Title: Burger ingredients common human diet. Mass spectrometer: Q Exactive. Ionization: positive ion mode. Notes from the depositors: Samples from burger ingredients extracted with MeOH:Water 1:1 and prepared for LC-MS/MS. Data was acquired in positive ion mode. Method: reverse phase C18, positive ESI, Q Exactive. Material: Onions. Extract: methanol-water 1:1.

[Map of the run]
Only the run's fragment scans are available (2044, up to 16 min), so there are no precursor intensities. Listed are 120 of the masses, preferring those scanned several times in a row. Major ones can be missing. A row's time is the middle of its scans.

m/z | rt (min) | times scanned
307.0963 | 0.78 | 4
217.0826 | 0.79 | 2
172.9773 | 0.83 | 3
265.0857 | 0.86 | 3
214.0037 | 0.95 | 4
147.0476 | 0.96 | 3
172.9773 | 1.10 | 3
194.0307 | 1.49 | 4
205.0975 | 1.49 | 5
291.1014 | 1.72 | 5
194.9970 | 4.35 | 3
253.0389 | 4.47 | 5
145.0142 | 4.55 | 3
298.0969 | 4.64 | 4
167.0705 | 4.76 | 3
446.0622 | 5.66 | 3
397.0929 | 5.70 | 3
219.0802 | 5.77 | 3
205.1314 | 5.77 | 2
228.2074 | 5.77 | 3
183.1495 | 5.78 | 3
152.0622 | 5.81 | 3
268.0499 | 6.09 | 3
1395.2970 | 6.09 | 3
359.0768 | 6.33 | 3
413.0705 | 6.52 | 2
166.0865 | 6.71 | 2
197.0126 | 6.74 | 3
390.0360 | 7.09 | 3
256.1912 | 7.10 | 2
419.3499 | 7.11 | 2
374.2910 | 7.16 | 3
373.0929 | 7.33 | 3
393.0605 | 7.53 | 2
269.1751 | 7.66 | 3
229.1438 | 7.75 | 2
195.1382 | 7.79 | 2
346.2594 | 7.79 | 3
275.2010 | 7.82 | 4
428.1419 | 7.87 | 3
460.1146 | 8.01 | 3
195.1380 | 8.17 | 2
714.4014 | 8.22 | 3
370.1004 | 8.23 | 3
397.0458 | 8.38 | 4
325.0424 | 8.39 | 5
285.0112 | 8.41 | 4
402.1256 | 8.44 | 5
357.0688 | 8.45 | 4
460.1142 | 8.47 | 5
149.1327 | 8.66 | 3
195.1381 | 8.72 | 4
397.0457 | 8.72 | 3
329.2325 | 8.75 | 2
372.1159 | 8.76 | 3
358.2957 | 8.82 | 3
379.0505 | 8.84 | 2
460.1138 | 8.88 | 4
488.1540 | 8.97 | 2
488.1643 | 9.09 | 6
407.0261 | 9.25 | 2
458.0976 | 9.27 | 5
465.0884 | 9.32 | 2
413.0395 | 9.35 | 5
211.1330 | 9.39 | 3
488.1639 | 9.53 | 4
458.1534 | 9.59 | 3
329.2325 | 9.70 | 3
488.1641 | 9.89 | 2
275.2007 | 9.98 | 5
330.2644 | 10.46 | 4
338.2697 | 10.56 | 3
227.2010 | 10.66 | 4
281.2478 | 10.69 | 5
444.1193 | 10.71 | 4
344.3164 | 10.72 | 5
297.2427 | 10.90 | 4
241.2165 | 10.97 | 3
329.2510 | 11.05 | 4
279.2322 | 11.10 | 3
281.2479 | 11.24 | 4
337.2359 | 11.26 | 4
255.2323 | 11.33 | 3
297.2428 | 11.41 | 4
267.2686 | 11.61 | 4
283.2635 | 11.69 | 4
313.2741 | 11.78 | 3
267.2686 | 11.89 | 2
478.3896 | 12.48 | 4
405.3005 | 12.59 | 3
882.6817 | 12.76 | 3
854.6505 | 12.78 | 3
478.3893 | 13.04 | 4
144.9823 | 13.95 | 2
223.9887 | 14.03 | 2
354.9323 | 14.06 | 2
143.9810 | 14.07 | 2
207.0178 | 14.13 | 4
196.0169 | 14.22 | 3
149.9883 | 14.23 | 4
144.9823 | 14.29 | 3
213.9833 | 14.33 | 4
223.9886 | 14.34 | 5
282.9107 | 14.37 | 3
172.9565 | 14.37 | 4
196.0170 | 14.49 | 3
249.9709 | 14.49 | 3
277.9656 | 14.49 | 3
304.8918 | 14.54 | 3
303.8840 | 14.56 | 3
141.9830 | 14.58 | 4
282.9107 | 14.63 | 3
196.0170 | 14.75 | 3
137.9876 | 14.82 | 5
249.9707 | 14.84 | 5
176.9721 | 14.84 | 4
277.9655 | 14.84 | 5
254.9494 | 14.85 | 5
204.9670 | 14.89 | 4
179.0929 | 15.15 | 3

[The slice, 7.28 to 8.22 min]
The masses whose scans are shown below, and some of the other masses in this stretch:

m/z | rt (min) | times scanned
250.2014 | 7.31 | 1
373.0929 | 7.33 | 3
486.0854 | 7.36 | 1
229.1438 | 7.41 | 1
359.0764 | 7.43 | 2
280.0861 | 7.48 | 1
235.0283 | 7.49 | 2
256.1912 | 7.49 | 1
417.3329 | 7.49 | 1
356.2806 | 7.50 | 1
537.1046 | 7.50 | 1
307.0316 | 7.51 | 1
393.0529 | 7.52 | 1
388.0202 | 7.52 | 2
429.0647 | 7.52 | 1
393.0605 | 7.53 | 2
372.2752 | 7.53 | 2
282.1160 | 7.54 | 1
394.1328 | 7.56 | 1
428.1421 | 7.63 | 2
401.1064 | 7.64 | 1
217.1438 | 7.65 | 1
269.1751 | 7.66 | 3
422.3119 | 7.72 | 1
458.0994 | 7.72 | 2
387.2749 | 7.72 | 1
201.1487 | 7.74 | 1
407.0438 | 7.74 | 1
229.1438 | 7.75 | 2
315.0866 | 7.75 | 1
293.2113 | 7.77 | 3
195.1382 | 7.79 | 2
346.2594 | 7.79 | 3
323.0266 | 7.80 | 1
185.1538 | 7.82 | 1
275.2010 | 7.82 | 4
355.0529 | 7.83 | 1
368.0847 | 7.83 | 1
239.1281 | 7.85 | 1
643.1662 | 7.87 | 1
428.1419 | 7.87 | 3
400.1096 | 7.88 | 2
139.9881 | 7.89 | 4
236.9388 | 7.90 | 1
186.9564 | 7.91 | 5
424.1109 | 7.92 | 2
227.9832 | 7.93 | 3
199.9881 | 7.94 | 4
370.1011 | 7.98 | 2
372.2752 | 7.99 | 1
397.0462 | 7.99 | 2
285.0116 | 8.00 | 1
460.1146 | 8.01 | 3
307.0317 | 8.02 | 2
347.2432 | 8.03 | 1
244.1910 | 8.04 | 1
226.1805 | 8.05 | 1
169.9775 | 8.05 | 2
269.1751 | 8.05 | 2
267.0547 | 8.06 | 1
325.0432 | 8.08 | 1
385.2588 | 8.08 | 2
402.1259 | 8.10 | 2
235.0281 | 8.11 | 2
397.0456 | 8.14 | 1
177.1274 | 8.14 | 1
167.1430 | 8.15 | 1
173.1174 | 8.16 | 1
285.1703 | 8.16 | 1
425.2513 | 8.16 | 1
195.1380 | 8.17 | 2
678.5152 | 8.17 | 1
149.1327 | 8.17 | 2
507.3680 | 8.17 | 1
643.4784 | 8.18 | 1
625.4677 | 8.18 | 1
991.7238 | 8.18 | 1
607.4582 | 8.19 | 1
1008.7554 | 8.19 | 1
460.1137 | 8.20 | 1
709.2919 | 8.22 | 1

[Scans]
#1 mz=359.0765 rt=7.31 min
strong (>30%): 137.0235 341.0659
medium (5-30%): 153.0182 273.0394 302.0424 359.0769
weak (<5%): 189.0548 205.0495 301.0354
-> Likely formula C18H14O8 ([M+H]+, ion C18H15O8+). Confidence 0.95.
Assigned peaks:
137.0235 C7H5O3+
153.0182 C7H5O4+
273.0394 C14H9O6+ (loss of C4H6O2)
302.0424 C15H10O7+•
341.0659 C18H13O7+ (loss of H2O)
359.0769 C18H15O8+ (precursor)

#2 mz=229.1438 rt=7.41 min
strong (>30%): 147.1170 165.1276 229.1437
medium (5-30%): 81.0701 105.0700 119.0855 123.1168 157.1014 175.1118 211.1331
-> Level 3: C12H20O4 | [M+H]+ | FA 12:2;O2 or isomer. Belongs to fatty acid.
Assigned peaks:
81.0701 C6H9+ (loss of C6H12O4)
105.0700 C8H9+
119.0855 C9H11+
123.1168 C9H15+ (loss of C3H6O4)
147.1170 C11H15+
157.1014 C12H13+
165.1276 C11H17O+ (loss of CH2O2 + H2O)
175.1118 C12H15O+ (loss of 3 H2O)
229.1437 C12H21O4+ (precursor)

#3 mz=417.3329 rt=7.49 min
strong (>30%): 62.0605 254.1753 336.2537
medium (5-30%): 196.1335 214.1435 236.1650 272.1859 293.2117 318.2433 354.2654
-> Tentative formulas, best first: C22H45N2O5+ 0.52. If right, neutral C22H44N2O5, [M+H]+. Assuming C22H45N2O5+: assigned product ions: 354.2654 C20H36NO4+, 336.2537 C20H34NO3+, 318.2433 C20H32NO2+, 272.1859 C14H26NO4+, 214.1435 C11H20NO3+, 196.1335 C11H18NO2+, 62.0605 C2H8NO+. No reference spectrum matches.

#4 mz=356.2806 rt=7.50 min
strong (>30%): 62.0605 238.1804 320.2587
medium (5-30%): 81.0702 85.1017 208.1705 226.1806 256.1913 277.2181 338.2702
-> Likely formula C20H37NO4 ([M+H]+, ion C20H38NO4+). Confidence 0.85. Class: Organonitrogen compounds.
Assigned peaks:
62.0605 C2H8NO+
81.0702 C6H9+
85.1017 C6H13+
208.1705 C13H22NO+ (loss of C7H16O3)
226.1806 C13H24NO2+ (loss of C7H14O2)
238.1804 C14H24NO2+ (loss of C6H14O2)
256.1913 C14H26NO3+ (loss of C6H12O)
320.2587 C20H34NO2+ (loss of 2 H2O)
338.2702 C20H36NO3+ (loss of H2O)

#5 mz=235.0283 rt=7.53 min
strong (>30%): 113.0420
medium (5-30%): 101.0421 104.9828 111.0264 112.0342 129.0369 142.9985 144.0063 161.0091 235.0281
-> Composition C9H15OS3+; not identified further. Confidence 0.94.
Assigned peaks:
101.0421 C5H9S+ (loss of C4H6OS2)
104.9828 C3H5S2+ (loss of C6H10OS)
111.0264 C6H7S+ (loss of C3H8OS2)
113.0420 C6H9S+ (loss of C3H6OS2)
129.0369 C6H9OS+ (loss of C3H6S2)
142.9985 C6H7S2+ (loss of C3H8OS)
161.0091 C6H9OS2+ (loss of C3H6S)
235.0281 C9H15OS3+ (precursor)

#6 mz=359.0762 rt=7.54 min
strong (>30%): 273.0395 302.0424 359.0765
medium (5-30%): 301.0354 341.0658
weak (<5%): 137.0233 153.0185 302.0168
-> Likely formula C18H14O8 ([M+H]+, ion C18H15O8+). Confidence 0.99. Class: Flavonoids.
Assigned peaks:
273.0395 C14H9O6+ (loss of C4H6O2)
301.0354 C15H9O7+ (loss of C3H6O)
302.0424 C15H10O7+•
341.0658 C18H13O7+ (loss of H2O)
359.0765 C18H15O8+ (precursor)
Possible structures for C18H14O8 [M+H]+ (probability):
COc1c(O)cc2oc(-c3ccc(O)cc3)c(OC(C)=O)c(=O)c2c1O 0.06
COc1c(-c2ccc(OC(C)=O)c(O)c2)oc2cc(O)cc(O)c2c1=O (in silico) 0.04
COc1c(-c2ccc(O)c(O)c2)oc2cc(OC(C)=O)cc(O)c2c1=O (in silico) 0.03
COc1c(-c2ccc(O)c(OC(C)=O)c2)oc2cc(O)cc(O)c2c1=O (in silico) 0.03
none of these 0.84

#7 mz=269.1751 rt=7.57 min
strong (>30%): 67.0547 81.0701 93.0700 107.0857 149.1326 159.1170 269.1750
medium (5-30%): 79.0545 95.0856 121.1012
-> Composition C15H25O4+; not identified further. Confidence 1.00.
Assigned peaks:
67.0547 C5H7+
79.0545 C6H7+ (loss of C9H18O4)
81.0701 C6H9+ (loss of C9H16O4)
93.0700 C7H9+ (loss of C8H16O4)
95.0856 C7H11+ (loss of C8H14O4)
107.0857 C8H11+ (loss of C7H14O4)
121.1012 C9H13+ (loss of C6H12O4)
149.1326 C11H17+ (loss of C4H8O4)
159.1170 C12H15+
269.1750 C15H25O4+ (precursor)

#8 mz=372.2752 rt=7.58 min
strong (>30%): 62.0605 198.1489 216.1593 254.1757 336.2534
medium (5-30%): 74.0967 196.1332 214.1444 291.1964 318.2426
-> Likely formula C20H37NO5 ([M+H]+, ion C20H38NO5+). Confidence 0.89.
Assigned peaks:
62.0605 C2H8NO+
74.0967 C4H12N+
196.1332 C11H18NO2+ (loss of C9H20O3)
198.1489 C11H20NO2+ (loss of C9H18O3)
214.1444 C11H20NO3+ (loss of C9H18O2)
216.1593 C11H22NO3+ (loss of C9H16O2)
254.1757 C14H24NO3+ (loss of C6H14O2)
291.1964 C18H27O3+
318.2426 C20H32NO2+ (loss of 3 H2O)
336.2534 C20H34NO3+ (loss of 2 H2O)

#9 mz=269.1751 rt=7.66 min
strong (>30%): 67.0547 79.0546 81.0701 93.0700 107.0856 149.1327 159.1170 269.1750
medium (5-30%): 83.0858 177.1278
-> Composition C15H25O4+; not identified further. Confidence 1.00.
Assigned peaks:
67.0547 C5H7+
79.0546 C6H7+ (loss of C9H18O4)
81.0701 C6H9+ (loss of C9H16O4)
83.0858 C6H11+ (loss of C9H14O4)
93.0700 C7H9+ (loss of C8H16O4)
107.0856 C8H11+ (loss of C7H14O4)
149.1327 C11H17+ (loss of C4H8O4)
159.1170 C12H15+
177.1278 C12H17O+ (loss of C3H8O3)
269.1750 C15H25O4+ (precursor)

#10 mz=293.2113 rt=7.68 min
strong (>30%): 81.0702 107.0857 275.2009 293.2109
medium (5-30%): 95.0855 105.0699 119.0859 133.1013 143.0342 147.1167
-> Composition C18H29O3+; not identified further. Confidence 1.00. Class: Fatty Acyls.
Assigned peaks:
81.0702 C6H9+
95.0855 C7H11+ (loss of C11H18O3)
105.0699 C8H9+ (loss of C10H20O3)
107.0857 C8H11+ (loss of C10H18O3)
119.0859 C9H11+ (loss of C9H18O3)
133.1013 C10H13+ (loss of C8H16O3)
147.1167 C11H15+ (loss of C7H14O3)
275.2009 C18H27O2+ (loss of H2O)
293.2109 C18H29O3+ (precursor)

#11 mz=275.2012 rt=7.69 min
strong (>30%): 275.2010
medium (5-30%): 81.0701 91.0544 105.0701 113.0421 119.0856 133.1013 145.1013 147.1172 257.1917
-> Composition C18H27O2+; not identified further. Confidence 1.00. Class: Fatty Acyls. May be an in-source fragment.
Assigned peaks:
81.0701 C6H9+ (loss of C12H18O2)
91.0544 C7H7+ (loss of C11H20O2)
105.0701 C8H9+ (loss of C10H18O2)
119.0856 C9H11+ (loss of C9H16O2)
133.1013 C10H13+ (loss of C8H14O2)
145.1013 C11H13+ (loss of C7H14O2)
147.1172 C11H15+ (loss of C7H12O2)
275.2010 C18H27O2+ (precursor)

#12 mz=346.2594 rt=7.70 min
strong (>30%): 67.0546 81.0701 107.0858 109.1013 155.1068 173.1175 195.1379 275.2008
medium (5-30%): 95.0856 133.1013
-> Composition C18H36NO5+; not identified further. Confidence 1.00. Class: Fatty Acyls.
Assigned peaks:
67.0546 C5H7+
81.0701 C6H9+
95.0856 C7H11+
107.0858 C8H11+
109.1013 C8H13+
133.1013 C10H13+
155.1068 C9H15O2+ (loss of C9H21NO3)
173.1175 C9H17O3+ (loss of C9H19NO2)
275.2008 C18H27O2+

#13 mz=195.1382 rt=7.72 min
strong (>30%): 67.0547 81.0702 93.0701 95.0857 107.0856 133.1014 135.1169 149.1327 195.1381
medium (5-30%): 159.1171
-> Composition C12H19O2+; not identified further. Confidence 1.00.
Assigned peaks:
67.0547 C5H7+ (loss of C7H12O2)
81.0702 C6H9+ (loss of C6H10O2)
93.0701 C7H9+ (loss of C5H10O2)
95.0857 C7H11+ (loss of C5H8O2)
107.0856 C8H11+ (loss of C4H8O2)
133.1014 C10H13+ (loss of C2H6O2)
135.1169 C10H15+ (loss of C2H4O2)
149.1327 C11H17+ (loss of CH2O2)
159.1171 C12H15+ (loss of 2 H2O)
195.1381 C12H19O2+ (precursor)

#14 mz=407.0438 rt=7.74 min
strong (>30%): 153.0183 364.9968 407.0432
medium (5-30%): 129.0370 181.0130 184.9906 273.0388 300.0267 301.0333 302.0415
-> Neutral losses: C3H6 to 364.9968. Tentative formulas, best first: C18H15O9S+ 0.72. If right, neutral C18H14O9S, [M+H]+. Assuming C18H15O9S+: fragment formulas: 364.9968 C15H9O9S+, 273.0388 C14H9O6+, 184.9906 C7H5O4S+, 181.0130 C8H5O5+, 153.0183 C7H5O4+, 129.0370 C6H9OS+. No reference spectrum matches.

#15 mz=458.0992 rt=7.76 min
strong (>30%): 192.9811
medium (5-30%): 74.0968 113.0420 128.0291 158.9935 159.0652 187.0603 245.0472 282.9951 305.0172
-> Fragments with one fitting formula: 159.0652 C7H11O4+, 74.0968 C4H12N+. Formula: undetermined. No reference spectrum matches.

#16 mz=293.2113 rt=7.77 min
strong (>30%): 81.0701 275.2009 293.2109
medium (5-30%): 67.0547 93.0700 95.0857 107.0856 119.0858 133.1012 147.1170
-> Composition C18H29O3+; not identified further. Confidence 1.00. Class: Fatty Acyls.
Assigned peaks:
67.0547 C5H7+
81.0701 C6H9+
93.0700 C7H9+
95.0857 C7H11+ (loss of C11H18O3)
107.0856 C8H11+ (loss of C10H18O3)
119.0858 C9H11+ (loss of C9H18O3)
133.1012 C10H13+ (loss of C8H16O3)
147.1170 C11H15+ (loss of C7H14O3)
275.2009 C18H27O2+ (loss of H2O)
293.2109 C18H29O3+ (precursor)

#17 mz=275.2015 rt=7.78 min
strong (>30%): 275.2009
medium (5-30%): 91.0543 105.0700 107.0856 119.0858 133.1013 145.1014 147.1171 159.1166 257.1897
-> Composition C18H27O2+; not identified further. Confidence 1.00. Class: Fatty Acyls.
Assigned peaks:
91.0543 C7H7+ (loss of C11H20O2)
105.0700 C8H9+ (loss of C10H18O2)
107.0856 C8H11+ (loss of C10H16O2)
119.0858 C9H11+ (loss of C9H16O2)
133.1013 C10H13+ (loss of C8H14O2)
145.1014 C11H13+ (loss of C7H14O2)
147.1171 C11H15+ (loss of C7H12O2)
159.1166 C12H15+ (loss of C6H12O2)
257.1897 C18H25O+ (loss of H2O)
275.2009 C18H27O2+ (precursor)

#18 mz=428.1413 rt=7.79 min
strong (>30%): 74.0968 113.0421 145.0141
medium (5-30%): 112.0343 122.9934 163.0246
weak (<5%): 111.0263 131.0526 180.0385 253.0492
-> Fragments with one fitting formula: 74.0968 C4H12N+. Tentative formulas, best first: C16H30NO8S2+ 0.36. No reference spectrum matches.

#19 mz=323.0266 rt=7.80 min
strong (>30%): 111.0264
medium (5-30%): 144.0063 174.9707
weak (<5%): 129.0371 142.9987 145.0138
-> Tentative formulas, best first: C12H11N4O3S2+ 0.18. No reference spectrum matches.

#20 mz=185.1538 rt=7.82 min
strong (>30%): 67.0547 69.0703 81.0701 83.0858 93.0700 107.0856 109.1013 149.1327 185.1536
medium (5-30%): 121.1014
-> Likely delta-Undecalactone, CCCCCCC1CCCC(=O)O1 or a close isomer (C11H20O2, [M+H]+). Confidence 0.78.
Assigned peaks:
67.0547 C5H7+ (loss of C6H14O2)
69.0703 C5H9+ (loss of C6H12O2)
81.0701 C6H9+ (loss of C5H12O2)
83.0858 C6H11+ (loss of C5H10O2)
93.0700 C7H9+
107.0856 C8H11+
109.1013 C8H13+ (loss of C3H8O2)
121.1014 C9H13+
149.1327 C11H17+ (loss of 2 H2O)
185.1536 C11H21O2+ (precursor)
Possible structures (probability):
delta-Undecalactone, CCCCCCC1CCCC(=O)O1 as [M+H]+ 0.31
11-hydroxyundecanoic acid, O=C(O)CCCCCCCCCCO as [M+H-H2O]+ 0.06
CCCCCCC1(C)CCC(=O)O1 as [M+H]+ 0.04
none of these 0.59

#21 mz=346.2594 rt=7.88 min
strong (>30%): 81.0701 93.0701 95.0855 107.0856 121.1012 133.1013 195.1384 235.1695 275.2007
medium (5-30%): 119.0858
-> Tentatively the lipid FA 18:2;O3 (C18H32O5, [M+NH4]+). Confidence 0.52.
Assigned peaks:
81.0701 C6H9+
93.0701 C7H9+
95.0855 C7H11+
107.0856 C8H11+
119.0858 C9H11+
121.1012 C9H13+
133.1013 C10H13+
235.1695 C15H23O2+
275.2007 C18H27O2+

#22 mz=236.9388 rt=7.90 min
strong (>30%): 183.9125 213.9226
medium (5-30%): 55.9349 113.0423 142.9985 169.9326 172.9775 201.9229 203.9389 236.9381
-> Likely inorganic or metal-containing ion. Confidence 0.80.

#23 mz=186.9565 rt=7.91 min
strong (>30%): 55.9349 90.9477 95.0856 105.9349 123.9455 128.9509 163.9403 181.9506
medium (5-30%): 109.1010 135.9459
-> Likely inorganic or metal-containing ion. Confidence 0.80.

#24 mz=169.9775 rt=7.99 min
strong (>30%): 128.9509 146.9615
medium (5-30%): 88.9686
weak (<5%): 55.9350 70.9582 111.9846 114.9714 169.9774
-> Likely inorganic or metal-containing ion. Confidence 0.80.

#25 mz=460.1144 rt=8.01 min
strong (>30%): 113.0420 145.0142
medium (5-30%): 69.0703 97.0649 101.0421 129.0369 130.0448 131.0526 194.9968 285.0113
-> Fragments with one fitting formula: 97.0649 C6H9O+, 69.0703 C5H9+. Formula: undetermined. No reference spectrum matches.

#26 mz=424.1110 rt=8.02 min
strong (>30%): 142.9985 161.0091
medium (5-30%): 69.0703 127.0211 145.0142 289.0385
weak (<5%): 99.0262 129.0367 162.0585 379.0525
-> Fragments with one fitting formula: 69.0703 C5H9+. Formula: undetermined. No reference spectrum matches.

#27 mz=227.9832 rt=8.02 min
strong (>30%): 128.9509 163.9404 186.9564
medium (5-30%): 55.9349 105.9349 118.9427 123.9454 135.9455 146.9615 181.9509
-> Likely inorganic or metal-containing ion. Confidence 0.80.

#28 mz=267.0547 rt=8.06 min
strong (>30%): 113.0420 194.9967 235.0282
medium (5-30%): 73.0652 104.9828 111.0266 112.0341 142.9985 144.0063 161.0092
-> Neutral losses: CH4O to 235.0282. Fragments with one fitting formula: 73.0652 C4H9O+. Formula: undetermined. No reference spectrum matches.

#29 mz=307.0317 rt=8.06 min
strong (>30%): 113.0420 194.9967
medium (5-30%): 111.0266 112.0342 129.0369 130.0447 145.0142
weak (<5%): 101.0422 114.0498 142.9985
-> Tentative formulas, best first: C12H11N4O2S2+ 0.43. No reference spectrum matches.

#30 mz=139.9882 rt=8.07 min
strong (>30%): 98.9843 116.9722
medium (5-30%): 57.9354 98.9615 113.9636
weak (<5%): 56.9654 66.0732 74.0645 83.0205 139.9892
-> Likely inorganic or metal-containing ion. Confidence 0.80.

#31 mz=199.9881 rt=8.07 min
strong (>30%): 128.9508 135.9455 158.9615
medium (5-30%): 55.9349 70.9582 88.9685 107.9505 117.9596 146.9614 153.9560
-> Likely inorganic or metal-containing ion. Confidence 0.80.

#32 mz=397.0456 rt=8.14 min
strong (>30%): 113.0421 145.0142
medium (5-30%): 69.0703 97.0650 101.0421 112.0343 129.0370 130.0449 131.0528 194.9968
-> Tentative formulas, best first: C14H13N4O8S+ 0.59. If right, neutral C14H12N4O8S, [M+H]+. Assuming C14H13N4O8S+: assigned ions: 129.0370 C6H9OS+, 113.0421 C6H9S+, 97.0650 C6H9O+. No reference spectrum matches.

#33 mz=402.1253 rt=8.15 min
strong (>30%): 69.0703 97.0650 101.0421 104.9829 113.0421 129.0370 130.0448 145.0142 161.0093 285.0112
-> Fragments with one fitting formula: 97.0650 C6H9O+, 69.0703 C5H9+. Tentative formulas, best first: C14H28NO8S2+ 0.36. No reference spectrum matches.

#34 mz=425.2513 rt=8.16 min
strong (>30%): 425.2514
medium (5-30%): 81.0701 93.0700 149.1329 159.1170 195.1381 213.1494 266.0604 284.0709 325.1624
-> Fragments with one fitting formula: 159.1170 C12H15+, 149.1329 C11H17+, 93.0700 C7H9+, 81.0701 C6H9+. Formula: undetermined. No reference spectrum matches.

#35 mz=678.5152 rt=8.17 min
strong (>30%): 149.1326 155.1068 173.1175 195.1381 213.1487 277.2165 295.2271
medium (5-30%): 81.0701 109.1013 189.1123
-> Likely formula C36H68O10 ([M+NH4]+, ion C36H72NO10+). Confidence 0.75.
Assigned peaks:
81.0701 C6H9+
109.1013 C8H13+
149.1326 C11H17+
155.1068 C9H15O2+
173.1175 C9H17O3+
189.1123 C9H17O4+
195.1381 C12H19O2+
213.1487 C12H21O3+
277.2165 C18H29O2+
295.2271 C18H31O3+

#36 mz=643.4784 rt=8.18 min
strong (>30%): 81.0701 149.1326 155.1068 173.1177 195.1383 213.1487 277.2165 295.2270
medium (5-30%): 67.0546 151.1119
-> Elutes with scan 35, and together they fit one molecule, C36H68O10, as [M+NH4]+ there and [M+H-H2O]+ here. So this ion is probably C36H67O9+.
Assigned peaks:
67.0546 C5H7+
81.0701 C6H9+
149.1326 C11H17+
151.1119 C10H15O+
155.1068 C9H15O2+
173.1177 C9H17O3+
195.1383 C12H19O2+
213.1487 C12H21O3+
277.2165 C18H29O2+
295.2270 C18H31O3+

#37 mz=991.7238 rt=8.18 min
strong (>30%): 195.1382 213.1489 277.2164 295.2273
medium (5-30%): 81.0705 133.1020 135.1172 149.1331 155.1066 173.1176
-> Fragments with one fitting formula: 173.1176 C9H17O3+, 155.1066 C9H15O2+, 149.1331 C11H17+, 135.1172 C10H15+, 81.0705 C6H9+. Formula: undetermined. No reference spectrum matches.

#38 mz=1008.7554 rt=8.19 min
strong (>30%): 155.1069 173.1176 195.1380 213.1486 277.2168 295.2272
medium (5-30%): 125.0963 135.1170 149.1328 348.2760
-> Fragments with one fitting formula: 173.1176 C9H17O3+, 155.1069 C9H15O2+, 149.1328 C11H17+, 135.1170 C10H15+, 125.0963 C8H13O+. Formula: undetermined. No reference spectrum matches.

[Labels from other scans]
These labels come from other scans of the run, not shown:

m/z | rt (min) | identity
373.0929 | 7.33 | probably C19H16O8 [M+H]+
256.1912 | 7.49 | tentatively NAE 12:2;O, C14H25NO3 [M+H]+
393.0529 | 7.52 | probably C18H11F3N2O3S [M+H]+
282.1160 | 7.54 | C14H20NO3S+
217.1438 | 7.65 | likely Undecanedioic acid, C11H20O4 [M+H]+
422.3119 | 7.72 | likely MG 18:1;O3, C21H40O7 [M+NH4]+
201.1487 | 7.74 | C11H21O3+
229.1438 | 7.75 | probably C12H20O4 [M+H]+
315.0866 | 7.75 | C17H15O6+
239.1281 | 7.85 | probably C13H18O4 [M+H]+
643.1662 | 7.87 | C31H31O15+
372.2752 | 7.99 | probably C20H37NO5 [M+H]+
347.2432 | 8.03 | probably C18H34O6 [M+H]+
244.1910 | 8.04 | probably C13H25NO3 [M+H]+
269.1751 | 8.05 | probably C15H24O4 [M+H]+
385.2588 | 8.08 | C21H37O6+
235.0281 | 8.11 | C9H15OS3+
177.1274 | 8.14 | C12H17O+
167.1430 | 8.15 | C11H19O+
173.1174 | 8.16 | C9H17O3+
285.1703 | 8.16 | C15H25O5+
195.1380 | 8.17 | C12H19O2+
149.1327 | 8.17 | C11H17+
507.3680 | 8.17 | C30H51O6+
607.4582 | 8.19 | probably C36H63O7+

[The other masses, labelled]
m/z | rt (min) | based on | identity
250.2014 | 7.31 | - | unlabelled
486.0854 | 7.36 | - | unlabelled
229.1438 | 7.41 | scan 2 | tentatively FA 12:2;O2 or an isomer, C12H20O4 [M+H]+
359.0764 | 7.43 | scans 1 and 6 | probably C18H14O8 [M+H]+
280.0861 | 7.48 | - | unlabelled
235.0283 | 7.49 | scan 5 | C9H15OS3+
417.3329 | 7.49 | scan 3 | unlabelled
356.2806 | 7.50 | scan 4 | probably C20H37NO4 [M+H]+
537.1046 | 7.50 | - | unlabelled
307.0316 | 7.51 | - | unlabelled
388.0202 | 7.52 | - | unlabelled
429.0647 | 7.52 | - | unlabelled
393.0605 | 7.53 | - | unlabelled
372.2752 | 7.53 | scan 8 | probably C20H37NO5 [M+H]+
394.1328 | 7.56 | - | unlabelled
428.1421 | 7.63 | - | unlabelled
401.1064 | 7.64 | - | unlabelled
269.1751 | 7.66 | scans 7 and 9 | C15H25O4+
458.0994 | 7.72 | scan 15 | unlabelled
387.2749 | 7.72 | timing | probably [M+H-H2O]+ of the molecule that gives 422.3119 (likely MG 18:1;O3)
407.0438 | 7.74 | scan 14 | unlabelled
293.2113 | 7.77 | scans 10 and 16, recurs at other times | C18H29O3+ (perhaps background, or a peak's tail)
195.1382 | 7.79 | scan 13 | C12H19O2+
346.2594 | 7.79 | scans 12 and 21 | tentatively FA 18:2;O3, C18H32O5 [M+NH4]+
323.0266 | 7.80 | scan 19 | unlabelled
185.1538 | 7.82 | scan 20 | likely delta-Undecalactone or an isomer, C11H20O2 [M+H]+
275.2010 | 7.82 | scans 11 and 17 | C18H27O2+
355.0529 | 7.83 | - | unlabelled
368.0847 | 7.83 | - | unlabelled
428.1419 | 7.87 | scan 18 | unlabelled
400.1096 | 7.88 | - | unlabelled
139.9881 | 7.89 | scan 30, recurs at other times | probably an inorganic or metal-containing ion (perhaps background, or a peak's tail)
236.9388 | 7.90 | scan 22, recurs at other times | probably an inorganic or metal-containing ion (perhaps background, or a peak's tail)
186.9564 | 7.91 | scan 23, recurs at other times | probably an inorganic or metal-containing ion (perhaps background, or a peak's tail)
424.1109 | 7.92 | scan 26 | unlabelled
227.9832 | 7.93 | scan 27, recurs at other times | probably an inorganic or metal-containing ion (perhaps background, or a peak's tail)
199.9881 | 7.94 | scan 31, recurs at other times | probably an inorganic or metal-containing ion (perhaps background, or a peak's tail)
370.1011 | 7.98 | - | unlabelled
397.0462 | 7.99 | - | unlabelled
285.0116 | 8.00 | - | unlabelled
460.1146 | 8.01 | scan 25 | unlabelled
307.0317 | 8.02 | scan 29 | unlabelled
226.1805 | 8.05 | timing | probably [M+H-H2O]+ of the molecule that gives 244.1910 (C13H25NO3)
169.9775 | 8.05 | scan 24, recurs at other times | probably an inorganic or metal-containing ion (perhaps background, or a peak's tail)
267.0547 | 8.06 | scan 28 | unlabelled
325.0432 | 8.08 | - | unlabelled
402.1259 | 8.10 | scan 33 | unlabelled
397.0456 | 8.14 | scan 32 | unlabelled
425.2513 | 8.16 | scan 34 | unlabelled
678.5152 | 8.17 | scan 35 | probably C36H68O10 [M+NH4]+
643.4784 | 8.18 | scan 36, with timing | probably [M+H-H2O]+ of the molecule that gives 678.5152 (C36H68O10)
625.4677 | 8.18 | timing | probably [M+H-2H2O]+ of the molecule that gives 678.5152 (C36H68O10)
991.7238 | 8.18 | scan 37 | unlabelled
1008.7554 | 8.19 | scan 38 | unlabelled
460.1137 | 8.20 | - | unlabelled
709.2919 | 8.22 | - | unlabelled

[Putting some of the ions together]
- At 7.72 min, 2 masses probably come from one molecule, likely MG 18:1;O3 (C21H40O7): 422.3119 [M+NH4]+ and 387.2749 [M+H-H2O]+.
- At 8.04 min, 2 masses probably come from one molecule, C13H25NO3: 244.1910 [M+H]+ and 226.1805 [M+H-H2O]+.
- At 8.17 min, 3 masses probably come from one molecule, C36H68O10: 678.5152 [M+NH4]+, 643.4784 [M+H-H2O]+ and 625.4677 [M+H-2H2O]+.